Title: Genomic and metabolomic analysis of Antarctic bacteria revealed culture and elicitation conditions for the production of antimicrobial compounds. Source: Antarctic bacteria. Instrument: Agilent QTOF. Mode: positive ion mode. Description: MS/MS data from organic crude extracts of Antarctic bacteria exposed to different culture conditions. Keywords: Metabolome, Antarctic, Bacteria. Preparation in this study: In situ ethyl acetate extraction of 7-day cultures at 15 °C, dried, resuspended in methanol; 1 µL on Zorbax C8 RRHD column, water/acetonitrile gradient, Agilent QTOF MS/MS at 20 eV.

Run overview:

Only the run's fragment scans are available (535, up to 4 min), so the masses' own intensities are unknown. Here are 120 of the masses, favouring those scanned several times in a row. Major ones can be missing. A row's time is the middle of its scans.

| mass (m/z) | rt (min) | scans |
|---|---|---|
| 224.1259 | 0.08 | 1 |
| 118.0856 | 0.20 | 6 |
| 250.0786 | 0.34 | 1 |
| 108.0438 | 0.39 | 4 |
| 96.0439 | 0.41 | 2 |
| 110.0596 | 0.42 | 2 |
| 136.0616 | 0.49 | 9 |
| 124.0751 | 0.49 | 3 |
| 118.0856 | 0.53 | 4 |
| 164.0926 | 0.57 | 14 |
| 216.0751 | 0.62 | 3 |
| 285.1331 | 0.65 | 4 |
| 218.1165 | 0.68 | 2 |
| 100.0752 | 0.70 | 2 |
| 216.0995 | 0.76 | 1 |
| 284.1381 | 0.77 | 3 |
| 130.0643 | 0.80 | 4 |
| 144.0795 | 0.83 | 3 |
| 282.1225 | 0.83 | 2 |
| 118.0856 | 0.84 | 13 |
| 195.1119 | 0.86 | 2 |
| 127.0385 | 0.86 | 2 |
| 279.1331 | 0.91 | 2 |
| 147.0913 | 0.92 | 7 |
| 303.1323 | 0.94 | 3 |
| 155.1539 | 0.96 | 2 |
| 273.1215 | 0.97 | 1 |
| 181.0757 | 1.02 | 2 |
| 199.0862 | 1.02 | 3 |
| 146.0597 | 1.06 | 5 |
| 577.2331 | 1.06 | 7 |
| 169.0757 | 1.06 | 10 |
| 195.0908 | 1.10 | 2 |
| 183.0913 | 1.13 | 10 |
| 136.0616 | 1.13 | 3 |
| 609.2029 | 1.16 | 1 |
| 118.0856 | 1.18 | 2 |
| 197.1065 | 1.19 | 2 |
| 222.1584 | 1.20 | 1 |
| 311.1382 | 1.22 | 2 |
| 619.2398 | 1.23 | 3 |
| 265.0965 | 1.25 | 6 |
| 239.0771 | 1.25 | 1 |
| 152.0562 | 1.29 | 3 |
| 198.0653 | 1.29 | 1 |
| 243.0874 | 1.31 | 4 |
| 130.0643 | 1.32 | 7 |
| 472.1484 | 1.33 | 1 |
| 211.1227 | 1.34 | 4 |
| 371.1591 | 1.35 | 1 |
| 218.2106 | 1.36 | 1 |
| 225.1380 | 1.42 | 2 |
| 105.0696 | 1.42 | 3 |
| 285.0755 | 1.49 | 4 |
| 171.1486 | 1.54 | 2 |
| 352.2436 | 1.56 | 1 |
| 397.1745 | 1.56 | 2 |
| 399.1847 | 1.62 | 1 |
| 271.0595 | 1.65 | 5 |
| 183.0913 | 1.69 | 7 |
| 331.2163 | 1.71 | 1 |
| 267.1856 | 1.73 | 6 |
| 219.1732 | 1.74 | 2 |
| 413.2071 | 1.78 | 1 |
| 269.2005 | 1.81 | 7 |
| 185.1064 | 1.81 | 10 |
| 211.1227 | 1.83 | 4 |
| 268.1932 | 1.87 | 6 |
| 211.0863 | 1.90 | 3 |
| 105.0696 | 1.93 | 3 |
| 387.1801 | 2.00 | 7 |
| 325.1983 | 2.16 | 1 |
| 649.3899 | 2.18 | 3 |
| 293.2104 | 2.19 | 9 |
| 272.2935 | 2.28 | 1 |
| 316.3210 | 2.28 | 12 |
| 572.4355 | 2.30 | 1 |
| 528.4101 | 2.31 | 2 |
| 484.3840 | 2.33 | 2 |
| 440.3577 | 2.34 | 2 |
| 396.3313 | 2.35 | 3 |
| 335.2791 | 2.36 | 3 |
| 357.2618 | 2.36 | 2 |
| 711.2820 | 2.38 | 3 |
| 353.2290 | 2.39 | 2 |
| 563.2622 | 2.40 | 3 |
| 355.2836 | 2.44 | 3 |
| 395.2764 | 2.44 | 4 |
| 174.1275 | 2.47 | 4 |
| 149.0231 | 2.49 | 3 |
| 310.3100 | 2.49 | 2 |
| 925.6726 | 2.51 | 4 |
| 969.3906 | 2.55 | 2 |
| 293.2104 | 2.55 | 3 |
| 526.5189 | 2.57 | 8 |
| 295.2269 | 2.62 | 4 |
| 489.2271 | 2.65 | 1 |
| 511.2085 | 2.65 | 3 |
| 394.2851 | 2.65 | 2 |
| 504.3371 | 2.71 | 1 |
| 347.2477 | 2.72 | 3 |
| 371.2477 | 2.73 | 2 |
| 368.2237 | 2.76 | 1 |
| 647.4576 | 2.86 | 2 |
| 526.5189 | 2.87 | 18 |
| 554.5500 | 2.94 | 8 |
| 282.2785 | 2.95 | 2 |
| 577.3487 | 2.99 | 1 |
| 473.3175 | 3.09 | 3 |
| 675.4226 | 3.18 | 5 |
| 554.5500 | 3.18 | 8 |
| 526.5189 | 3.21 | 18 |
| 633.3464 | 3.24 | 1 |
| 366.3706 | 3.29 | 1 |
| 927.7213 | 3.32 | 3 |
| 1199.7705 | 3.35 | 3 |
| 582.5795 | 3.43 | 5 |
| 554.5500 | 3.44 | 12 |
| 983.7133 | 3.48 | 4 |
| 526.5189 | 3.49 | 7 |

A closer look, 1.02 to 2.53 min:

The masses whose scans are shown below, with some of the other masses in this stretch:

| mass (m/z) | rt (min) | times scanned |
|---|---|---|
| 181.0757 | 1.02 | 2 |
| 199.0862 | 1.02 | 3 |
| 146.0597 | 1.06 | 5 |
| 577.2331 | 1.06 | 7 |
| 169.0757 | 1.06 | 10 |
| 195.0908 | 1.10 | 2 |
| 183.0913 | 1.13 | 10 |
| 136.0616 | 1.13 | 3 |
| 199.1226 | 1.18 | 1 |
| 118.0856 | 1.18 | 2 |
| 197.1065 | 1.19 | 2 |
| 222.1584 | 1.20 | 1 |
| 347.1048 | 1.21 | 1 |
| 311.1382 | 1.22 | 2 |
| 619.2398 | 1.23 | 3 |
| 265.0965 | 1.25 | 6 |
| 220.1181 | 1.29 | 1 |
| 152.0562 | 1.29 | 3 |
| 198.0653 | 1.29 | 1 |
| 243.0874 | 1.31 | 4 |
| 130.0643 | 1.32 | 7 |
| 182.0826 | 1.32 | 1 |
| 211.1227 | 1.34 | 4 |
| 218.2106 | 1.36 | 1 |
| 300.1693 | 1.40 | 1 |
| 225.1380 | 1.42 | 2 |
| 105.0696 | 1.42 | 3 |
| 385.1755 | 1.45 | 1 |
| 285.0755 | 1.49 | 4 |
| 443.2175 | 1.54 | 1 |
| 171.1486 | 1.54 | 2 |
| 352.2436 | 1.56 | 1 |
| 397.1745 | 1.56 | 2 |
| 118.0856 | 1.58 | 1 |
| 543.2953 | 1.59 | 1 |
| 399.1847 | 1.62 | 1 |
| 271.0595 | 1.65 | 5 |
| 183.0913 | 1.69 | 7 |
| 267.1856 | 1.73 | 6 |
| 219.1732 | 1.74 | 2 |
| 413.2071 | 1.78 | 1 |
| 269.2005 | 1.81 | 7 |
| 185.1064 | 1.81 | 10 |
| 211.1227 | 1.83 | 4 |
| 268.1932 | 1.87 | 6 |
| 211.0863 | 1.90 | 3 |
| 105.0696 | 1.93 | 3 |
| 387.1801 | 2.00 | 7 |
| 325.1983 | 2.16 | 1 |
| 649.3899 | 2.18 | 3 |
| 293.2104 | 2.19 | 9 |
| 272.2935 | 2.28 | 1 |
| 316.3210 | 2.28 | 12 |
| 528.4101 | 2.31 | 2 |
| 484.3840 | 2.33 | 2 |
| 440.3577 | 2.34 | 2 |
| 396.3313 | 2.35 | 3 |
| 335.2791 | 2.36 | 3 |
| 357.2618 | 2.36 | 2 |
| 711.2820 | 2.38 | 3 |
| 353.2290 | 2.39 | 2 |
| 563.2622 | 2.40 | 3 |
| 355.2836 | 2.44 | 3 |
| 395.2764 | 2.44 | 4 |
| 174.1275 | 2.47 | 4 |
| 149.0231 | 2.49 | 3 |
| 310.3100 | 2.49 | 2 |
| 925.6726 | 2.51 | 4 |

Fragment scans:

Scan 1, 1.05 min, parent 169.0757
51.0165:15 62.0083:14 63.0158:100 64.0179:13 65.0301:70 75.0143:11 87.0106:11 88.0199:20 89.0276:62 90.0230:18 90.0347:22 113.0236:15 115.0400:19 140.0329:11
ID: The ion is C11H9N2+. This scan alone may not settle the call. Much of the strong signal is not assigned to this ion.

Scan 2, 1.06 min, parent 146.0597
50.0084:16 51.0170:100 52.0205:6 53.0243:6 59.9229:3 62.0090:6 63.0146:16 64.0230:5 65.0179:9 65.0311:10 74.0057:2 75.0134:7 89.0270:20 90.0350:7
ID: The ion is C9H8NO+. Much of the strong signal is not assigned to this ion.

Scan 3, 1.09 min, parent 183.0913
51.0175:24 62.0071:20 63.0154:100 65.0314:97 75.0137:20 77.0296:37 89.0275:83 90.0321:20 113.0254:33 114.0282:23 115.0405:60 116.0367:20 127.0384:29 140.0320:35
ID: Ion formula probably C12H11N2+. This scan alone may not settle the call. Much of the strong signal is not assigned to this ion.

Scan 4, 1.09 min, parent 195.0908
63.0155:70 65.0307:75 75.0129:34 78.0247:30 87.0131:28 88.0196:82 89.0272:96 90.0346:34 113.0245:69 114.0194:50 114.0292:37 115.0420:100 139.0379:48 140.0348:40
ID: The ion is C13H11N2+. This scan alone may not settle the call.

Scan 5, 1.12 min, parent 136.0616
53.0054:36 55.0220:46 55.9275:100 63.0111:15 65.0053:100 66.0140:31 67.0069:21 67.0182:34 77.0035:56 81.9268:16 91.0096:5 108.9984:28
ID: Ion formula probably C5H6N5+. Much of the strong signal is not assigned to this ion.

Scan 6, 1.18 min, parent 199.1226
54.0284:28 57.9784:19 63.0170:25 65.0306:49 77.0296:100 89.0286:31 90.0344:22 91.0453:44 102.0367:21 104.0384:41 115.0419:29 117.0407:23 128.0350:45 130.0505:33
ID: The ion is C13H15N2+. This scan alone may not settle the call. Much of the strong signal is not assigned to this ion.

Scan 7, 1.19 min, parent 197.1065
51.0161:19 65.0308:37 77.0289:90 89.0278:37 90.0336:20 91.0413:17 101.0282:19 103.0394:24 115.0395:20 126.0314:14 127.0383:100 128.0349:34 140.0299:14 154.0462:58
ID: Ion formula probably C13H13N2+. This scan alone may not settle the call. Much of the strong signal is not assigned to this ion.

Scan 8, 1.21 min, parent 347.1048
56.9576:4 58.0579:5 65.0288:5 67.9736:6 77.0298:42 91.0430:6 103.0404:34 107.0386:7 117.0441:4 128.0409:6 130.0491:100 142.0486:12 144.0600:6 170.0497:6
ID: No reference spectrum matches. Candidate ion formulas, none certain: C17H19N2O4S+, score 0.60. Top candidate: [M+H]+ of C17H18N2O4S. Under C17H19N2O4S+: assigned product ions: 142.0486 C6H8NO3+, 130.0491 C5H8NO3+, 117.0441 C7H5N2+.

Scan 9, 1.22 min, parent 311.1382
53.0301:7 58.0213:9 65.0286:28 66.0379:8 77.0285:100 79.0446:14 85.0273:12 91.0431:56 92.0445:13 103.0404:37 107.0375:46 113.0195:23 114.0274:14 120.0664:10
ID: The ion is C18H19N2O3+. This scan alone may not settle the call. Much of the strong signal is not assigned to this ion.

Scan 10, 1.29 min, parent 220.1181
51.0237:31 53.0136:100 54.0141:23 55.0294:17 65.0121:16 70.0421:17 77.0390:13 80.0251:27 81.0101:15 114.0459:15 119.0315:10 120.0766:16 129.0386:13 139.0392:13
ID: Likely formula C10H13N5O ([M+H]+, ion C10H14N5O+).
Annotated peaks:
51.0237: C4H3+
53.0136: C2HN2+
55.0294: C2H3N2+
65.0121: C3HN2+
77.0390: C6H5+
80.0251: C3H2N3+

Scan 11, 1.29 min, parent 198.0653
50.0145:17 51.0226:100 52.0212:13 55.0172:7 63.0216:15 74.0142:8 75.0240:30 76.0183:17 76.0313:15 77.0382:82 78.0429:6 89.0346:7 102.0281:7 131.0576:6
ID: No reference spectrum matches. Candidate ion formulas, none certain: C11H8N3O+, score 0.80; C10H13ClNO+, score 0.18. Top candidate: [M+H]+ of C11H7N3O. Under C11H8N3O+: fragments: 77.0382 C6H5+, 63.0216 C5H3+, 55.0172 C3H3O+, 51.0226 C4H3+.

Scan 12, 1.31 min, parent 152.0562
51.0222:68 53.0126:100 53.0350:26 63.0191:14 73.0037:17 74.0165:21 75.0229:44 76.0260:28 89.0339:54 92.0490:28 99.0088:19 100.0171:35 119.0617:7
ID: The ion is C5H6N5O+. This scan alone may not settle the call. Much of the strong signal is not assigned to this ion.

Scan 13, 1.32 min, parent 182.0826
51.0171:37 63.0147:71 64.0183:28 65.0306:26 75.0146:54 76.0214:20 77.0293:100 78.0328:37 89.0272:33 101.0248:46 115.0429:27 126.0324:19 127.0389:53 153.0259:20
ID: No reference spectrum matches. Candidate ion formulas, none certain: C6H16NO3S+, score 0.16.

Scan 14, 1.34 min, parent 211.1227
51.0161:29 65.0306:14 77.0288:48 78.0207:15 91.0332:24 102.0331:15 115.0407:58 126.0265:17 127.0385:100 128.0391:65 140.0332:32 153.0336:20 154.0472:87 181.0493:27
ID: Ion formula probably C14H15N2+. This scan alone may not settle the call. Much of the strong signal is not assigned to this ion.

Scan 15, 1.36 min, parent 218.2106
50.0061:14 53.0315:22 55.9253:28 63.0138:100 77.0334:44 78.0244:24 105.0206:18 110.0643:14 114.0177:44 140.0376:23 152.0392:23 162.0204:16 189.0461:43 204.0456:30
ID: Ion formula probably C12H28NO2+. This scan alone may not settle the call. Much of the strong signal is not assigned to this ion.

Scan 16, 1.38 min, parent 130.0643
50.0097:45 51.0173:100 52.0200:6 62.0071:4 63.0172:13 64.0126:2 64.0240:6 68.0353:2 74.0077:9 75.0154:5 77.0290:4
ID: Ion formula probably C9H8N+. Much of the strong signal is not assigned to this ion.

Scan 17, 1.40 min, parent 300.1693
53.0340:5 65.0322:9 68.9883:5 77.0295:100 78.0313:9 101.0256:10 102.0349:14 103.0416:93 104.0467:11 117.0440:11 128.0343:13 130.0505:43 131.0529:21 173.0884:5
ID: Ion formula probably C17H22N3O2+. This ion alone may not settle the call.
Annotated peaks:
102.0349: C7H4N+
117.0440: C7H5N2+

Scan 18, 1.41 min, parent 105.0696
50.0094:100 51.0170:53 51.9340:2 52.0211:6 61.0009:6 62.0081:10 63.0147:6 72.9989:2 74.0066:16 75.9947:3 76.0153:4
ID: The ion is C8H9+. Much of the strong signal is not assigned to this ion.

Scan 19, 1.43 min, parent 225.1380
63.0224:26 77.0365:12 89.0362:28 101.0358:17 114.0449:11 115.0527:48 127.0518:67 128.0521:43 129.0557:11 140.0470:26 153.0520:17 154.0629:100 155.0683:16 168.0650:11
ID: The ion is C15H17N2+. This scan alone may not settle the call. Much of the strong signal is not assigned to this ion.

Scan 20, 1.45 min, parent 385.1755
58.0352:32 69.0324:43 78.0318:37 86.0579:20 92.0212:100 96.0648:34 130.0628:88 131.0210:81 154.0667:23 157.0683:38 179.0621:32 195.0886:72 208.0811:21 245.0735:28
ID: Ion formula probably C21H25N2O5+. This ion alone may not settle the call.
Annotated peaks:
69.0324: C4H5O+

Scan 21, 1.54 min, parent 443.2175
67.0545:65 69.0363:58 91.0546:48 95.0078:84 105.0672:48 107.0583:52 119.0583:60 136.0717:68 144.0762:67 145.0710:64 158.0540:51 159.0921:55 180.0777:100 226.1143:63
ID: Likely formula C14H14N2 ([2M+Na]+, ion C28H28N4Na+). This ion alone may not settle the call.
Annotated peaks:
67.0545: C5H7+
91.0546: C7H7+
107.0583: C4H8N2Na+
119.0583: C5H8N2Na+
159.0921: C10H11N2+
180.0777: C11H11NNa+

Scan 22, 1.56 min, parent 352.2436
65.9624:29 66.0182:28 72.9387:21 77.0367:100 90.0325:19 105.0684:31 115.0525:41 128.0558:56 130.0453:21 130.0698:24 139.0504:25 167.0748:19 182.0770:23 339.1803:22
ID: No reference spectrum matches. No confident formula.

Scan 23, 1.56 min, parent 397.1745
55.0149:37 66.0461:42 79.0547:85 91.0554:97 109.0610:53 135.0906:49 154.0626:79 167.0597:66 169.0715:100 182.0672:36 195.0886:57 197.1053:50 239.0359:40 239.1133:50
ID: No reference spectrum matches. No confident formula. By mass alone: 79.0547 C6H7+.

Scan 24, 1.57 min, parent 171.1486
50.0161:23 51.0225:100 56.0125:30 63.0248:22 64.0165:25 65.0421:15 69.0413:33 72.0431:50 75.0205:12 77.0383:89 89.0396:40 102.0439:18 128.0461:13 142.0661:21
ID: Likely formula C9H18N2O ([M+H]+, ion C9H19N2O+). This scan alone may not settle the call.
Annotated peaks:
51.0225: C4H3+
56.0125: C2H2NO+
64.0165: C4H2N+
72.0431: C3H6NO+ (C6H13N lost)
77.0383: C6H5+
89.0396: C7H5+

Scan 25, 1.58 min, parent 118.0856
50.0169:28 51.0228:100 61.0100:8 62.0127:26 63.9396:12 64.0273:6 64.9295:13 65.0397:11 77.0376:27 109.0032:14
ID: The ion is C5H12NO2+. This scan alone may not settle the call. Much of the strong signal is not assigned to this ion.

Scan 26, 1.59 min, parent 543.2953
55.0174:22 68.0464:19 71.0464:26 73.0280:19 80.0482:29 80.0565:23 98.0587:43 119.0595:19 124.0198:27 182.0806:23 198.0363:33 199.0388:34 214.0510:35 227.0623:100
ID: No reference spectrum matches. No confident formula. By mass alone: 73.0280 C3H5O2+, 55.0174 C3H3O+.

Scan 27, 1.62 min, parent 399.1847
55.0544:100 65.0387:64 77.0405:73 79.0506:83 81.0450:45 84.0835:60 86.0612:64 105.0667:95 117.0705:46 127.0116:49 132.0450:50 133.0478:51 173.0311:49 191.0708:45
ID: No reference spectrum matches. No confident formula. By mass alone: 86.0612 C4H8NO+, 81.0450 C4H5N2+, 65.0387 C5H5+, 55.0544 C4H7+.

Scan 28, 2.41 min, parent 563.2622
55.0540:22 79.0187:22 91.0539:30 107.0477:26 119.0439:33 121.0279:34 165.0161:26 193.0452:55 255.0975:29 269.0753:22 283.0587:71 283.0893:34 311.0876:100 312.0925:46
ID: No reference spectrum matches. No confident formula. By mass alone: 55.0540 C4H7+.

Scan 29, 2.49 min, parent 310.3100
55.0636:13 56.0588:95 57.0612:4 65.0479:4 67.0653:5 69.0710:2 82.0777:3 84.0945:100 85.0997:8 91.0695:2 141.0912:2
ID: Ion formula probably C20H40NO+. This ion alone may not settle the call. Much of the strong signal is not assigned to this ion.

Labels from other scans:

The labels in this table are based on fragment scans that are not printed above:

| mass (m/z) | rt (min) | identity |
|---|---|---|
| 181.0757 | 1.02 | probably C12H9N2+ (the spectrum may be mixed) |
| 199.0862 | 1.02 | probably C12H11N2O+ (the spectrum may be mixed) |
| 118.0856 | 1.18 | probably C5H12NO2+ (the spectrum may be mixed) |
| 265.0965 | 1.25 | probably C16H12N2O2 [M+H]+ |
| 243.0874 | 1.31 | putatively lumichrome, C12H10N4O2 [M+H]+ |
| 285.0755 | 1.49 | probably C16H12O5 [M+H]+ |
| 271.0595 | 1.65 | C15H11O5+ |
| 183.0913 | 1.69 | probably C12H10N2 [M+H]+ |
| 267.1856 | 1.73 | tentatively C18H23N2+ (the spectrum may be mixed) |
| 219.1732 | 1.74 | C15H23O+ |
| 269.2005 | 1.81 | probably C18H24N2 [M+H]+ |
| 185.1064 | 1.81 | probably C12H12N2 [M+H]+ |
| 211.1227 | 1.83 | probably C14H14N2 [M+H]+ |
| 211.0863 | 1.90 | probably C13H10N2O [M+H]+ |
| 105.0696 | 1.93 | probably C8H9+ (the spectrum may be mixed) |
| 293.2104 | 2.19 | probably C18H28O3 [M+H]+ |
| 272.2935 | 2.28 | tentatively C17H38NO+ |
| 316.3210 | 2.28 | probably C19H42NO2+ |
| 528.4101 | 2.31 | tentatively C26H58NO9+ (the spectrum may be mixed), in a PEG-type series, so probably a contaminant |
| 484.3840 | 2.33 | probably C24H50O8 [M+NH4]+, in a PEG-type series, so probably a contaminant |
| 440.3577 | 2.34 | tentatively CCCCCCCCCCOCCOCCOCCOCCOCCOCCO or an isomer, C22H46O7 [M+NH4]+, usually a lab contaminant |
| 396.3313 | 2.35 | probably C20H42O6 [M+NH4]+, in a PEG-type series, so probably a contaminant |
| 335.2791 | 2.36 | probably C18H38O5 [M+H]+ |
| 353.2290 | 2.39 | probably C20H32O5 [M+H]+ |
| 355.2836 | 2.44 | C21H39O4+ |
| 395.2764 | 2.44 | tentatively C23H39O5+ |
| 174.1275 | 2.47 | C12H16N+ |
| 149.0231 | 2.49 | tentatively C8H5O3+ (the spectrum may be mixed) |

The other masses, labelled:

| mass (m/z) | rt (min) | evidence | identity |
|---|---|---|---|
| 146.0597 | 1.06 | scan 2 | probably C9H8NO+ (the spectrum may be mixed) |
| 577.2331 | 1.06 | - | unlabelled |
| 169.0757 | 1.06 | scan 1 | probably C11H9N2+ (the spectrum may be mixed) |
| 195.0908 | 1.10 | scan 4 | probably C13H11N2+ |
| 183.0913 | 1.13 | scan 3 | tentatively C12H11N2+ (the spectrum may be mixed) |
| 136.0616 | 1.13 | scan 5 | tentatively C5H6N5+ (the spectrum may be mixed) |
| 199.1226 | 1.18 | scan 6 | probably C13H15N2+ (the spectrum may be mixed) |
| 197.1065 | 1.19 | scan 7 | tentatively C13H13N2+ (the spectrum may be mixed) |
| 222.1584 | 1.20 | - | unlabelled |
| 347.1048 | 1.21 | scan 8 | unlabelled |
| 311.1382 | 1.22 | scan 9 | probably C18H19N2O3+ (the spectrum may be mixed) |
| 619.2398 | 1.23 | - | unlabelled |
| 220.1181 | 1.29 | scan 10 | probably C10H13N5O [M+H]+ |
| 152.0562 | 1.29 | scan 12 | probably C5H6N5O+ (the spectrum may be mixed) |
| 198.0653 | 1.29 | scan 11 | unlabelled |
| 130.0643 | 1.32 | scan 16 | tentatively C9H8N+ (the spectrum may be mixed) |
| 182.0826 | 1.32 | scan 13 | unlabelled |
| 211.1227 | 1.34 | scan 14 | tentatively C14H15N2+ (the spectrum may be mixed) |
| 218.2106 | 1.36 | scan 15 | tentatively C12H28NO2+ (the spectrum may be mixed) |
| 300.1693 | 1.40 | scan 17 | tentatively C17H22N3O2+ |
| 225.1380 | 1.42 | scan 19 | probably C15H17N2+ (the spectrum may be mixed) |
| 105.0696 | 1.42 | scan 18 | probably C8H9+ (the spectrum may be mixed) |
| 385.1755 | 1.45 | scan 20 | tentatively C21H25N2O5+ |
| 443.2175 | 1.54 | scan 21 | probably C14H14N2 [2M+Na]+ |
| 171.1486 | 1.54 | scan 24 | probably C9H18N2O [M+H]+ |
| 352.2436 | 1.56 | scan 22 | unlabelled |
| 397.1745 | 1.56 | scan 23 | unlabelled |
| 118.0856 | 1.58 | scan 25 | probably C5H12NO2+ (the spectrum may be mixed) |
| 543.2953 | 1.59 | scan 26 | unlabelled |
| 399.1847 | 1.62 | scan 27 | unlabelled |
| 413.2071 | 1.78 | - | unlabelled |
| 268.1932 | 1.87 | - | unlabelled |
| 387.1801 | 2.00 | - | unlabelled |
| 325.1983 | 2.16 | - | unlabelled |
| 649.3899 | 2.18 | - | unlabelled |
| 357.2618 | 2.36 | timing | probably [M+Na]+ of the molecule that gives 335.2791 (C18H38O5) |
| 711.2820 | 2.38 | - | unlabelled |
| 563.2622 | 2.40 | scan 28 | unlabelled |
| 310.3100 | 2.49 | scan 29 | tentatively C20H40NO+ (the spectrum may be mixed) |
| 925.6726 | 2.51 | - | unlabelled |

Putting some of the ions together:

- At 2.36 min, 2 masses probably come from one molecule, C18H38O5: 335.2791 [M+H]+ and 357.2618 [M+Na]+.